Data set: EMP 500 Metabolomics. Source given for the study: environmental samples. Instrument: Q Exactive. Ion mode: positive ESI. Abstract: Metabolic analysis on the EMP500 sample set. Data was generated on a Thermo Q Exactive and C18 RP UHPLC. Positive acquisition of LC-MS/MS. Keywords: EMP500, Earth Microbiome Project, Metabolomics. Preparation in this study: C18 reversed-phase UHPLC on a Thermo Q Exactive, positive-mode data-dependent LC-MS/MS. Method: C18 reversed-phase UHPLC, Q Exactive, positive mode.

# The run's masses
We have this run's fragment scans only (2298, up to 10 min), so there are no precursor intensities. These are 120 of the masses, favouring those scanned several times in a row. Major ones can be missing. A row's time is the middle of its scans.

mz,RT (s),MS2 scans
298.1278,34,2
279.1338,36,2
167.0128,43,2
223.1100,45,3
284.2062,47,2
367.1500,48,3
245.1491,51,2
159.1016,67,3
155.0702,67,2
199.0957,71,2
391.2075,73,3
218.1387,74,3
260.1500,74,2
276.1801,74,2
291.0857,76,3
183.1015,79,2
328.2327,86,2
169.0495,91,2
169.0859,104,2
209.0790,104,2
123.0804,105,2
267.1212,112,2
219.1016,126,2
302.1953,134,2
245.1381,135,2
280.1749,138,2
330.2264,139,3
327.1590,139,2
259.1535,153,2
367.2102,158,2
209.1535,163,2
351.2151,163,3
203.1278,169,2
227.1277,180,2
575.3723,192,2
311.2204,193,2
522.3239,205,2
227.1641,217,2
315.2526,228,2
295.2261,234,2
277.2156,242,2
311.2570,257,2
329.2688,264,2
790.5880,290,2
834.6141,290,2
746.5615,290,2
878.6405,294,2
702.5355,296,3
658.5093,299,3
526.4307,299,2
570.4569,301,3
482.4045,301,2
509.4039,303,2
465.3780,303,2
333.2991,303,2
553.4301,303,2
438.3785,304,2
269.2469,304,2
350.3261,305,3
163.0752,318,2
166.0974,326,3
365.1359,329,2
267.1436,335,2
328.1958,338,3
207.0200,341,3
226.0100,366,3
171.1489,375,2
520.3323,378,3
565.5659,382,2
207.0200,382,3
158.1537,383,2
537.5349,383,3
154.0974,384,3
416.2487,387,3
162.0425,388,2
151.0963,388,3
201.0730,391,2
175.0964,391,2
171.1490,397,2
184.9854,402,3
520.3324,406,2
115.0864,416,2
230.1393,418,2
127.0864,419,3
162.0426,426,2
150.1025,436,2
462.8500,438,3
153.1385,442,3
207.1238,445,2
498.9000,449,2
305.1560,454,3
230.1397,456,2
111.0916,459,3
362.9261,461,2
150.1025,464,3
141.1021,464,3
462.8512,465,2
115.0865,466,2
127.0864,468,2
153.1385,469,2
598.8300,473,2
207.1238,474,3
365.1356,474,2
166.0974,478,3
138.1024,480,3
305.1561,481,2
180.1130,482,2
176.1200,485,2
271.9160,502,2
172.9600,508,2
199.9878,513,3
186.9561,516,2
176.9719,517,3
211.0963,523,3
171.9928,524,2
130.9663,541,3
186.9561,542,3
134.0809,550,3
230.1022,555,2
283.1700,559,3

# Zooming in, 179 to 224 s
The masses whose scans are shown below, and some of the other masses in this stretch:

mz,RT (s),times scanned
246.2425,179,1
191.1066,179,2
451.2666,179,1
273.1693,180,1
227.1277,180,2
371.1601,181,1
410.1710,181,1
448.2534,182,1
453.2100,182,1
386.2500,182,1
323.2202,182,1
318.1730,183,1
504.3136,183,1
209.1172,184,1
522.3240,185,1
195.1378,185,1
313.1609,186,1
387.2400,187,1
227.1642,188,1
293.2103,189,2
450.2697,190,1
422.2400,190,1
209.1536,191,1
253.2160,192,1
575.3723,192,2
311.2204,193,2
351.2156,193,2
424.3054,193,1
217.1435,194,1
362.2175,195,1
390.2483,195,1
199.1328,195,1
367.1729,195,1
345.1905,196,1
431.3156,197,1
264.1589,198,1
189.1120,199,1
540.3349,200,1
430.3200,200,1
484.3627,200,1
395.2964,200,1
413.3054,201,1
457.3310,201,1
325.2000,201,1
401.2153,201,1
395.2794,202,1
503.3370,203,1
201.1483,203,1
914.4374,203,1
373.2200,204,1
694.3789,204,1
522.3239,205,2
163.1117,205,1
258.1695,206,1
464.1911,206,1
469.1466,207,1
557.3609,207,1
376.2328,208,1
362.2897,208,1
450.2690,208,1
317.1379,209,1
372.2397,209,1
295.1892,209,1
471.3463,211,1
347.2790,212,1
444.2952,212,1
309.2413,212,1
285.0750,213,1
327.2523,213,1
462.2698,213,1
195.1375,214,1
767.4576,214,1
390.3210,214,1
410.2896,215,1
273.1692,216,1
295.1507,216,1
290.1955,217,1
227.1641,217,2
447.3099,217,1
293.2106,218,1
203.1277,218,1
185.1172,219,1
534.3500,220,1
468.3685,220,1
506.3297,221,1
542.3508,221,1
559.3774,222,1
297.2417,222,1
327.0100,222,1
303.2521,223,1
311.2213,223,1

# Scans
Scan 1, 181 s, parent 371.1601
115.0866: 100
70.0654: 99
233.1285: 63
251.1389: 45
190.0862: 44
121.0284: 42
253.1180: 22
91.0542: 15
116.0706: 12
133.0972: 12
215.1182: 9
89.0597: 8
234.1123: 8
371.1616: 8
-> Peaks explained: 233.1285 C13H17N2O2+, 115.0866 C5H11N2O+, 70.0654 C4H8N+. C20H23N2O5+; most likely C20H22N2O5 as [M+H]+. No structure assigned. (p = 1.00).
Possible structures for C20H22N2O5 [M+H]+ (probability): 0.12 O=C(Cc1ccccc1)NC(CCCNC(=O)c1ccccc1O)C(=O)O (in silico) | 0.88 not listed

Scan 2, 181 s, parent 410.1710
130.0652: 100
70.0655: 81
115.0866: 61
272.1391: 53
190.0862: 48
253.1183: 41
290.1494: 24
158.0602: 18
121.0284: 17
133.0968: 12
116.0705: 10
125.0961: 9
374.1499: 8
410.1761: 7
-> Assigned ions: 272.1391 C15H18N3O2+, 130.0652 C9H8N+, 115.0866 C5H11N2O+, 70.0655 C4H8N+. C22H24N3O5+; most likely C22H23N3O5 as [M+H]+. No structure assigned. (p = 0.99) Likely class: Carboxylic acids and derivatives.

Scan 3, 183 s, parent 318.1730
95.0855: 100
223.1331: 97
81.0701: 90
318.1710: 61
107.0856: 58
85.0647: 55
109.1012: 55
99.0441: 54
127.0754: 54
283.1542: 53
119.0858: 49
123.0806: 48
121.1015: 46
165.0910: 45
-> Ranked ion formulas (unconfirmed): C15H28NO4S+ 0.77. If right, neutral C15H27NO4S, [M+H]+. Under C15H28NO4S+: fragments: 223.1331 C13H19O3+, 107.0856 C8H11+, 95.0855 C7H11+, 81.0701 C6H9+.

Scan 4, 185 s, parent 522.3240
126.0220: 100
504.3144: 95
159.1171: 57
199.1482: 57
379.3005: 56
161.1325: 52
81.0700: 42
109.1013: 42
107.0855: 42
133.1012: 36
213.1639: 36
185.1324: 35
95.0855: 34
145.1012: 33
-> Fragment formulas: 504.3144 C29H46NO4S+, 159.1171 C12H15+, 126.0220 C2H8NO3S+. Composition C29H48NO5S+; not identified further. (p = 0.97)

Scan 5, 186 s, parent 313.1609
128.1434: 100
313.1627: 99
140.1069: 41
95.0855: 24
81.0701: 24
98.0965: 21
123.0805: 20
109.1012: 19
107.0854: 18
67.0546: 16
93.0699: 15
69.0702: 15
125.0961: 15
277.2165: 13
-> C14H26NaO6+; most likely C14H26O6 as [M+Na]+. No structure assigned. Another ion of the same compound would help confirm this. (p = 0.91)

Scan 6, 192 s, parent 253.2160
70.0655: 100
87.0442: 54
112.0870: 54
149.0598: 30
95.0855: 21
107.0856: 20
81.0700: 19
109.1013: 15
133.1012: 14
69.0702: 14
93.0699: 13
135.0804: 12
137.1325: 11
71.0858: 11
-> Fragments with one fitting formula: 109.1013 C8H13+, 107.0856 C8H11+, 95.0855 C7H11+, 87.0442 C4H7O2+, 81.0700 C6H9+.

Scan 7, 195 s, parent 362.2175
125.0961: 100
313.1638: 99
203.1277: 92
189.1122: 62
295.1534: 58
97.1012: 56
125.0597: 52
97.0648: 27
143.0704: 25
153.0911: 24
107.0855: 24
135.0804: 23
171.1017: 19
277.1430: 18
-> Peaks explained: 313.1638 C16H25O6+, 295.1534 C16H23O5+, 203.1277 C10H19O4+, 189.1122 C9H17O4+, 125.0961 C8H13O+, 97.1012 C7H13+. Level 4: C17H28O7 | [M+NH4]+.

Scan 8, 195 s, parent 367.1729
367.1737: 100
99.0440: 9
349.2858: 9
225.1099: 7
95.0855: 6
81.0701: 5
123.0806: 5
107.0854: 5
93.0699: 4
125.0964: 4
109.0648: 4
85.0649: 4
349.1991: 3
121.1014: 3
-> Comes out with scan 7, and together they fit one molecule, C17H28O7, as [M+NH4]+ there and [M+Na]+ here. From this scan alone: Ion formula probably C19H27O7+. Another ion of the same compound would help confirm this. (p = 0.59)

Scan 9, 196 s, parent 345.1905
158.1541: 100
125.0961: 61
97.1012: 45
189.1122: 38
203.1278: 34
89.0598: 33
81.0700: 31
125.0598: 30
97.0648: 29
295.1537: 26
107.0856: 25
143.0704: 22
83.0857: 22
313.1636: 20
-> Elutes with scan 7, and the two masses fit one molecule, C17H28O7, as [M+NH4]+ there and [M+H]+ here. That would make the ion C17H29O7+.

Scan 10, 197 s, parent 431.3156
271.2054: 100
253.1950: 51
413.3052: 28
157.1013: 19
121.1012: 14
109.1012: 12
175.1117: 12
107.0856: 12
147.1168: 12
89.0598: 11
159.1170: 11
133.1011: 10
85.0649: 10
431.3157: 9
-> Fragments: 271.2054 C19H27O+, 253.1950 C19H25+, 175.1117 C12H15O+, 157.1013 C12H13+, 121.1012 C9H13+, 109.1012 C8H13+. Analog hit: diosgenin | CC1CCC2(OC1)OC1CC3C4CC=C5CC(O)CCC5(C)C4CCC3(C)C1C2C | [M+H]+ | delta +15.9949 | +O. So [M+H]+ of C27H42O4. The formula is firmer than the structure.

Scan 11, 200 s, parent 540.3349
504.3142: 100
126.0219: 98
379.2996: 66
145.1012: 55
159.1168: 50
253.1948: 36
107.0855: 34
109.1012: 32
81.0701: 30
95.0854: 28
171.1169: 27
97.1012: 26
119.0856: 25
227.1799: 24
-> Fragments: 504.3142 C29H46NO4S+, 126.0219 C2H8NO3S+. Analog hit: Tauro-Obeticholic acid | CCC1C(O)C2C3CCC(C(C)CCC(=O)NCCS(=O)(=O)O)C3(C)CCC2C2(C)CCC(O)CC12 | [M+H]+ | delta +12.0000 | +C. So [M+H]+ of C29H49NO6S. The link is tentative.

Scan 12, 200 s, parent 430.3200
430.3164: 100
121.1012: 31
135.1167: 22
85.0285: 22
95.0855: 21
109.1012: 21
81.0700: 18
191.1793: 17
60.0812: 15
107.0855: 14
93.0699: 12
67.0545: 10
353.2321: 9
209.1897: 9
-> Fragments with one fitting formula: 135.1167 C10H15+, 121.1012 C9H13+, 109.1012 C8H13+, 95.0855 C7H11+, 85.0285 C4H5O2+.

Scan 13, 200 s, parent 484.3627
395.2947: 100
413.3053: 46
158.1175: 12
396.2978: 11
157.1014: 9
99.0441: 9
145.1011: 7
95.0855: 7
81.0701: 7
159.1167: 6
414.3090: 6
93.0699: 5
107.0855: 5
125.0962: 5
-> Fragments: 413.3053 C27H41O3+, 395.2947 C27H39O2+, 158.1175 C8H16NO2+, 157.1014 C12H13+. Likely CC(CCCC(C)C1CCC2C3C(O)CC4CC(O)C(O)CC4(C)C3CC(O)C12C)C(=O)O or a close isomer (C27H46O6, [M+NH4]+). (p = 0.77).
Possible structures for C27H46O6 [M+NH4]+ (probability): 0.23 CC(CCCC(C)C1CCC2C3C(O)CC4CC(O)C(O)CC4(C)C3CC(O)C12C)C(=O)O | 0.08 CC(CCCC(C)C1CCC2C3C(O)C(O)C4CC(O)CCC4(C)C3CC(O)C12C)C(=O)O | 0.69 not listed

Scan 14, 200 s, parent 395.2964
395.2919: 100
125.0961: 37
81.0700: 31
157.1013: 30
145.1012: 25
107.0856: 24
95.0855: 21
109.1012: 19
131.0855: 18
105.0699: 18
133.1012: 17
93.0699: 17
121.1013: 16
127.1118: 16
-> Ion formula probably C27H39O2+. Possibly formed in the source. (p = 0.61)

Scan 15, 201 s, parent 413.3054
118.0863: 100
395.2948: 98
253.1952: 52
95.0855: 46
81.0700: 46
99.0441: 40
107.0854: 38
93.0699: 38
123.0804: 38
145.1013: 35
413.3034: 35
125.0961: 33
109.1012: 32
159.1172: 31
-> Appears at about the same time as scan 10, and the two masses fit one molecule, C27H42O4, as [M+H]+ there and [M+H-H2O]+ here. So this ion is probably C27H41O3+.

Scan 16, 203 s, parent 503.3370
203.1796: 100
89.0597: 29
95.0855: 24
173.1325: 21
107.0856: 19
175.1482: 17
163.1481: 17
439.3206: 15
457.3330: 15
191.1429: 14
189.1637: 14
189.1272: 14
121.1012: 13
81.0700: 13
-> Precursor loses CH2O2 to 457.3330, CH2O2 + H2O to 439.3206. Assigned ions: 203.1796 C15H23+, 95.0855 C7H11+. Likely Medicagenic acid, CC1(C)CCC2(C(=O)O)CCC3(C)C(=CCC4C5(C)CC(O)C(O)C(C)(C(=O)O)C5CCC43C)C2C1 or a close isomer (C30H46O6, [M+H]+). (p = 0.82).
Possible structures for C30H46O6 [M+H]+ (probability): 0.35 Medicagenic acid, CC1(C)CCC2(C(=O)O)CCC3(C)C(=CCC4C5(C)CC(O)C(O)C(C)(C(=O)O)C5CCC43C)C2C1 | 0.65 not listed

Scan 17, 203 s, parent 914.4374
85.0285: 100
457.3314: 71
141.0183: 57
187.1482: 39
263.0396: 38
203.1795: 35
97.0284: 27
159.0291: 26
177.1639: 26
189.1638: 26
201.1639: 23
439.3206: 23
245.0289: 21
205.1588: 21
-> Assigned ions: 457.3314 C29H45O4+, 141.0183 C6H5O4+, 85.0285 C4H5O2+. C44H68NO19+; most likely C44H64O19 as [M+NH4]+. No structure assigned. (p = 0.92)

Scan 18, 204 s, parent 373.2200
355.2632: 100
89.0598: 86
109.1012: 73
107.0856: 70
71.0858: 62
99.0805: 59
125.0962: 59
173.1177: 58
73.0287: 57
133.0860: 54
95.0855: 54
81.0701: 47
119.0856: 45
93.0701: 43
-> Fragments with one fitting formula: 125.0962 C8H13O+, 109.1012 C8H13+, 107.0856 C8H11+, 89.0598 C4H9O2+, 71.0858 C5H11+.

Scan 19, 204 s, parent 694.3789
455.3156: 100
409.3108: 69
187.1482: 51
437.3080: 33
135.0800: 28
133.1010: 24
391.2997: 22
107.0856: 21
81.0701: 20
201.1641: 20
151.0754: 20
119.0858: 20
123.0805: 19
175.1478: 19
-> Assigned ions: 455.3156 C29H43O4+, 409.3108 C28H41O2+. C36H56NO12+; most likely C36H52O12 as [M+NH4]+. No structure assigned. (p = 0.77)

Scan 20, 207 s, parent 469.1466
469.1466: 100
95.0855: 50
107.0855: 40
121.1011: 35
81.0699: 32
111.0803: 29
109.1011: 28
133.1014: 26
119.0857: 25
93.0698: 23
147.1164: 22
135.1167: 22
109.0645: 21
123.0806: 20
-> C23H26NaO9+; most likely C23H26O9 as [M+Na]+. No structure assigned. Another ion of the same compound would help confirm this. (p = 0.72)

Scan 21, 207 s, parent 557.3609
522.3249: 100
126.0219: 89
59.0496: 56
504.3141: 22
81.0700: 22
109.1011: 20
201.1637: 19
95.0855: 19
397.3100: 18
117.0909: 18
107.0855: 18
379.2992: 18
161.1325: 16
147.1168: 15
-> Fragments: 522.3249 C29H48NO5S+, 126.0219 C2H8NO3S+. C29H53N2O6S+; most likely C29H49NO6S as [M+NH4]+. No structure assigned. (p = 0.91)

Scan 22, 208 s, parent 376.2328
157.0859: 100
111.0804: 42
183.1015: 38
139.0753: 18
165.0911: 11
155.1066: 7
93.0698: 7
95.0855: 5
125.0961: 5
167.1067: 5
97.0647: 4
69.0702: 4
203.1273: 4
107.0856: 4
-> Fragment formulas: 183.1015 C10H15O3+, 157.0859 C8H13O3+, 139.0753 C8H11O2+, 111.0804 C7H11O+. C18H34NO7+; most likely C18H30O7 as [M+NH4]+. No structure assigned. (p = 0.99)

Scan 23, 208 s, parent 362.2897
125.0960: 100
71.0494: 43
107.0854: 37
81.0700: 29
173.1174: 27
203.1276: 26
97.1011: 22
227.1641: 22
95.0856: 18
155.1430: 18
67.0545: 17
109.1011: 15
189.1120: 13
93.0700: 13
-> Assigned product ions: 125.0960 C8H13O+, 71.0494 C4H7O+. C19H40NO5+; most likely C19H36O5 as [M+NH4]+. No structure assigned. (p = 0.97)

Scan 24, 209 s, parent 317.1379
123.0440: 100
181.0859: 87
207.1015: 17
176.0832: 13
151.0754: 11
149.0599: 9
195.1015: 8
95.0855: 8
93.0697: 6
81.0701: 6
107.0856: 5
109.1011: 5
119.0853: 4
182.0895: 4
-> Assigned product ions: 207.1015 C12H15O3+, 181.0859 C10H13O3+, 151.0754 C9H11O2+, 123.0440 C7H7O2+. C18H21O5+; most likely C18H20O5 as [M+H]+. No structure assigned. (p = 0.93).
Possible structures for C18H20O5 [M+H]+ (probability): 0.36 7-Hydroxy-2',4',5'-trimethoxyisoflavan, COc1cc(OC)c(C2COc3cc(O)ccc3C2)cc1OC | 0.15 COc1ccc(C2COc3cc(O)ccc3C2)c(OC)c1OC | 0.49 not listed

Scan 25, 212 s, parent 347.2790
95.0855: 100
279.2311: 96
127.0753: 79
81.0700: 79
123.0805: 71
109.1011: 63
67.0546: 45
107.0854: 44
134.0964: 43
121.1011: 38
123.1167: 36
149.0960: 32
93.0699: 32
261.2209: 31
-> C19H39O5+; most likely C19H38O5 as [M+H]+. No structure assigned. A better scan would help confirm this. (p = 0.86)

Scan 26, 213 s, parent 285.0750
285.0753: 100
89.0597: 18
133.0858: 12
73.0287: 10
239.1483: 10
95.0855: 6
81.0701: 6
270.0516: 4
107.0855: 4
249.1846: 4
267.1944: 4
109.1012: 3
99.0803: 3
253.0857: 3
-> Fragments with one fitting formula: 107.0855 C8H11+, 95.0855 C7H11+, 89.0597 C4H9O2+, 81.0701 C6H9+, 73.0287 C3H5O2+. Ranked ion formulas (unconfirmed): C16H13O5+ 0.69. If right, neutral C16H12O5, [M+H]+.

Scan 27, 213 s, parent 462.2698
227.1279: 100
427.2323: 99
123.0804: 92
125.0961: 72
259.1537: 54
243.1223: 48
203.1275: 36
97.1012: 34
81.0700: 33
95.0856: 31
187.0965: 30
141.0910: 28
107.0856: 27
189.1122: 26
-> Peaks explained: 427.2323 C22H35O8+, 259.1537 C13H23O5+, 243.1223 C12H19O5+, 227.1279 C12H19O4+, 125.0961 C8H13O+, 123.0804 C8H11O+. Composition C22H40NO9+; not identified further. (p = 0.97)

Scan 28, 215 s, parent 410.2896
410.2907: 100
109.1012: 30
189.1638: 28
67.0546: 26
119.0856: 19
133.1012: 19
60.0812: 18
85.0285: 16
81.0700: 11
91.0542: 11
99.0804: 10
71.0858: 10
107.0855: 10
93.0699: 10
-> Fragment formulas: 189.1638 C14H21+, 119.0856 C9H11+, 109.1012 C8H13+, 67.0546 C5H7+. acylcarnitine; CAR 16:3;O; C23H39NO5; [M+H]+.

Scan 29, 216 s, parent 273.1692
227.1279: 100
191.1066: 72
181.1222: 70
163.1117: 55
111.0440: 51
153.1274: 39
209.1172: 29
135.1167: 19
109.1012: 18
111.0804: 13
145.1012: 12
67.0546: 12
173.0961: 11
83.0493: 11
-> Assigned ions: 227.1279 C12H19O4+, 191.1066 C12H15O2+, 181.1222 C11H17O2+, 163.1117 C11H15O+. C14H25O5+; most likely C14H24O5 as [M+H]+. No structure assigned. (p = 1.00)

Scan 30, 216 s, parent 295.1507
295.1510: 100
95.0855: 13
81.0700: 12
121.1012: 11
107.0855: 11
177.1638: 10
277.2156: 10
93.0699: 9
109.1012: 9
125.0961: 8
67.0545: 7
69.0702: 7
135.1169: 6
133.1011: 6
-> Elutes with scan 29, and the two masses fit one molecule, C14H24O5, as [M+H]+ there and [M+Na]+ here. So this ion is probably C14H24NaO5+.

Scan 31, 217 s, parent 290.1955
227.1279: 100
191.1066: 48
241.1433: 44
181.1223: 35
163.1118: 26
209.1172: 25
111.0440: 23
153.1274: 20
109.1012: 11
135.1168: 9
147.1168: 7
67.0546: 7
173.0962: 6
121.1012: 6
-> Elutes with scan 29, and the two masses fit one molecule, C14H24O5, as [M+H]+ there and [M+NH4]+ here. That would make the ion C14H28NO5+.

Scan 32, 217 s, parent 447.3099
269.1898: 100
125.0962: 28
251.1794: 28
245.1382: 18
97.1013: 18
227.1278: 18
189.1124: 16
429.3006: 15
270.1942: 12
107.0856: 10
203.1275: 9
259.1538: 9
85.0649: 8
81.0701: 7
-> Assigned product ions: 269.1898 C19H25O+, 245.1382 C12H21O5+, 227.1278 C12H19O4+, 189.1124 C9H17O4+, 125.0962 C8H13O+, 97.1013 C7H13+. Ion formula probably C27H43O5+. (p = 0.54)

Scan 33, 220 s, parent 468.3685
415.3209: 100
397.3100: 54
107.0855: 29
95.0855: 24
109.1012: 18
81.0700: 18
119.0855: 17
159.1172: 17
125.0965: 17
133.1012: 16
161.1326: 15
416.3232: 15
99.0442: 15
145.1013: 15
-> Fragment formulas: 415.3209 C27H43O3+, 397.3100 C27H41O2+, 109.1012 C8H13+, 107.0855 C8H11+, 95.0855 C7H11+, 81.0700 C6H9+. C27H46O5, [M+NH4]+: trihydroxycholestanoic acid or an isomer (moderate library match). C12(C)C(O)CC3C(C(O)CC4CC(O)CCC43C)C1CCC2C(C)CCCC(C)C(=O)O Ambiguous: CCC1C(O)C2C(CC(O)C3(C)C(C(C)CC(C)C(=O)O)CCC23)C2(C)CCC(O)CC12 fits too.

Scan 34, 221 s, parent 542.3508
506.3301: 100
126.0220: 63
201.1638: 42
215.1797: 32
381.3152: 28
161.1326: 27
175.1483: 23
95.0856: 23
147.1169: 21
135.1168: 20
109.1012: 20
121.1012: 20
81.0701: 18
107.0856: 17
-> Assigned product ions: 506.3301 C29H48NO4S+, 201.1638 C15H21+, 126.0220 C2H8NO3S+. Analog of Taurodeoxycholic acid (CC(CCC(=O)NCCS(=O)(=O)O)C1CCC2C3CCC4CC(O)CCC4(C)C3CC(O)C12C); mass difference +42.0470, +C3H6. Likely C29H51NO6S, observed as [M+H]+. The formula is firmer than the structure.

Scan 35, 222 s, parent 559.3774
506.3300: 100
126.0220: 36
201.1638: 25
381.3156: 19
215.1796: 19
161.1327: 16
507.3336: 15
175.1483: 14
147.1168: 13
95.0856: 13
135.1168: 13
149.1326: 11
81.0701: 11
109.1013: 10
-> Elutes with scan 34, and together they fit one molecule, C29H51NO6S, as [M+H]+ there and [M+NH4]+ here. The ion is then C29H55N2O6S+.

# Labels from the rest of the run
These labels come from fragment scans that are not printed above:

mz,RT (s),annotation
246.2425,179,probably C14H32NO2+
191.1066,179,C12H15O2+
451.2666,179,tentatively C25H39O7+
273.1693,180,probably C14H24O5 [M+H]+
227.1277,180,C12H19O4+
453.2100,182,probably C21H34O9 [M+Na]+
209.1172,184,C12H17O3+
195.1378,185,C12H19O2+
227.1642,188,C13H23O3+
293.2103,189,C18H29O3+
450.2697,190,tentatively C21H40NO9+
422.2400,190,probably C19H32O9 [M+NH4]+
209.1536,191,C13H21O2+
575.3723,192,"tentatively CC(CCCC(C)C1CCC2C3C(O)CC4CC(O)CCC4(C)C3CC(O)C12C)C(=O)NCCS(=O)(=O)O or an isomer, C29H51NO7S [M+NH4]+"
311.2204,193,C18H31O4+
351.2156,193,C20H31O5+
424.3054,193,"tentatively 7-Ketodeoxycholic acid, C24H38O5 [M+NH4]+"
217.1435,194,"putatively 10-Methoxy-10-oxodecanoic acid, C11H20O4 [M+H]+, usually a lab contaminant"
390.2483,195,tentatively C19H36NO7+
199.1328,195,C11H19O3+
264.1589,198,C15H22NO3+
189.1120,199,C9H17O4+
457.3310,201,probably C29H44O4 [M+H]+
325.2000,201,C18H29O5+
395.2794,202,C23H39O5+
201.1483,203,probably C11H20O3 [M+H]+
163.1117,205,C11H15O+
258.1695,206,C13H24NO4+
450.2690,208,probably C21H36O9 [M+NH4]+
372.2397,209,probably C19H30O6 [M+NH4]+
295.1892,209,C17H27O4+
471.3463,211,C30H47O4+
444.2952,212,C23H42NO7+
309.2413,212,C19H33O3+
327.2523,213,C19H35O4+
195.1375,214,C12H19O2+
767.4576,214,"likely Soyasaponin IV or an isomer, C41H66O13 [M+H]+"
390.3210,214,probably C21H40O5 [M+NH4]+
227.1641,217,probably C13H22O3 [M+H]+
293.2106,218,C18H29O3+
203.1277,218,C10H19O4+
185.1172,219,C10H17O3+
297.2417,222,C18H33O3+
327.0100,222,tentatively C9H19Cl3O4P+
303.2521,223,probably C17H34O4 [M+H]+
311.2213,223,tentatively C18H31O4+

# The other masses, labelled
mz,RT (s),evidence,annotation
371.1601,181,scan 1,probably C20H22N2O5 [M+H]+
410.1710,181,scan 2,probably C22H23N3O5 [M+H]+
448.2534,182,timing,probably [M+NH4]+ of the molecule that gives 453.2100 (C21H34O9)
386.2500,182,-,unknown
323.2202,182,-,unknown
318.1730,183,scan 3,unknown
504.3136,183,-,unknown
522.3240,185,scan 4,C29H48NO5S+
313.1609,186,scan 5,probably C14H26O6 [M+Na]+
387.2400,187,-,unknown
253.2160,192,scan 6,unknown
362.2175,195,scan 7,probably C17H28O7 [M+NH4]+
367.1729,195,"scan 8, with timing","tentatively C19H27O7+, though it may just be [M+Na]+ of the molecule that gives 362.2175 (C17H28O7)"
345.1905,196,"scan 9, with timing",probably [M+H]+ of the molecule that gives 362.2175 (C17H28O7)
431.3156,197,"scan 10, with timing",probably [M+H-2H2O]+ of the molecule that gives 484.3627 (C27H46O6)
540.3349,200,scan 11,probably C29H49NO6S [M+H]+
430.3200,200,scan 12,unknown
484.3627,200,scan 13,"likely CC(CCCC(C)C1CCC2C3C(O)CC4CC(O)C(O)CC4(C)C3CC(O)C12C)C(=O)O or an isomer, C27H46O6 [M+NH4]+"
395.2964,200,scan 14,tentatively C27H39O2+
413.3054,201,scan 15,tentatively C27H41O3+
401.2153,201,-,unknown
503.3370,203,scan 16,"likely Medicagenic acid or an isomer, C30H46O6 [M+H]+"
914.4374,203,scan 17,probably C44H64O19 [M+NH4]+
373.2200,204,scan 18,unknown
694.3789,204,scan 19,probably C36H52O12 [M+NH4]+
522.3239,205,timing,probably [M+H-H2O]+ of the molecule that gives 557.3609 (C29H49NO6S)
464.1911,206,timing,probably [M+NH4]+ of the molecule that gives 469.1466 (C23H26O9)
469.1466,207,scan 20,probably C23H26O9 [M+Na]+
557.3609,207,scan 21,probably C29H49NO6S [M+NH4]+
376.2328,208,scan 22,probably C18H30O7 [M+NH4]+
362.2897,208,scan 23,probably C19H36O5 [M+NH4]+
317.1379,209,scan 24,probably C18H20O5 [M+H]+
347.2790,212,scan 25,probably C19H38O5 [M+H]+
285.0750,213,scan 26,unknown
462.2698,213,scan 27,C22H40NO9+
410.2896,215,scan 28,"CAR 16:3;O, C23H39NO5 [M+H]+"
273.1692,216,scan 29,probably C14H24O5 [M+H]+
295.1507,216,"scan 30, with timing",probably [M+Na]+ of the molecule that gives 273.1692 (C14H24O5)
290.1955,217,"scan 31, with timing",probably [M+NH4]+ of the molecule that gives 273.1692 (C14H24O5)
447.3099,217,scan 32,tentatively C27H43O5+
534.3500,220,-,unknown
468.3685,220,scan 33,"tentatively trihydroxycholestanoic acid or an isomer, C27H46O5 [M+NH4]+"
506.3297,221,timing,probably [M+H-2H2O]+ of the molecule that gives 542.3508 (C29H51NO6S)
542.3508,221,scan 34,probably C29H51NO6S [M+H]+
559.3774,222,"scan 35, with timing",probably [M+NH4]+ of the molecule that gives 542.3508 (C29H51NO6S)

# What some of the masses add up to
- At 182 s, 2 masses probably come from one molecule, C21H34O9: 453.2100 [M+Na]+ and 448.2534 [M+NH4]+.
- At 195 s, 2 masses probably come from one molecule, C17H28O7: 362.2175 [M+NH4]+ and 345.1905 [M+H]+.
- At 200 s, 2 masses probably come from one molecule, likely CC(CCCC(C)C1CCC2C3C(O)CC4CC(O)C(O)CC4(C)C3CC(O)C12C)C(=O)O or an isomer (C27H46O6): 484.3627 [M+NH4]+ and 431.3156 [M+H-2H2O]+.
- At 207 s, 2 masses probably come from one molecule, C23H26O9: 469.1466 [M+Na]+ and 464.1911 [M+NH4]+.
- At 207 s, 2 masses probably come from one molecule, C29H49NO6S: 557.3609 [M+NH4]+ and 522.3239 [M+H-H2O]+.
- At 216 s, 3 masses probably come from one molecule, C14H24O5: 273.1692 [M+H]+, 295.1507 [M+Na]+ and 290.1955 [M+NH4]+.
- At 221 s, 3 masses probably come from one molecule, C29H51NO6S: 542.3508 [M+H]+, 559.3774 [M+NH4]+ and 506.3297 [M+H-2H2O]+.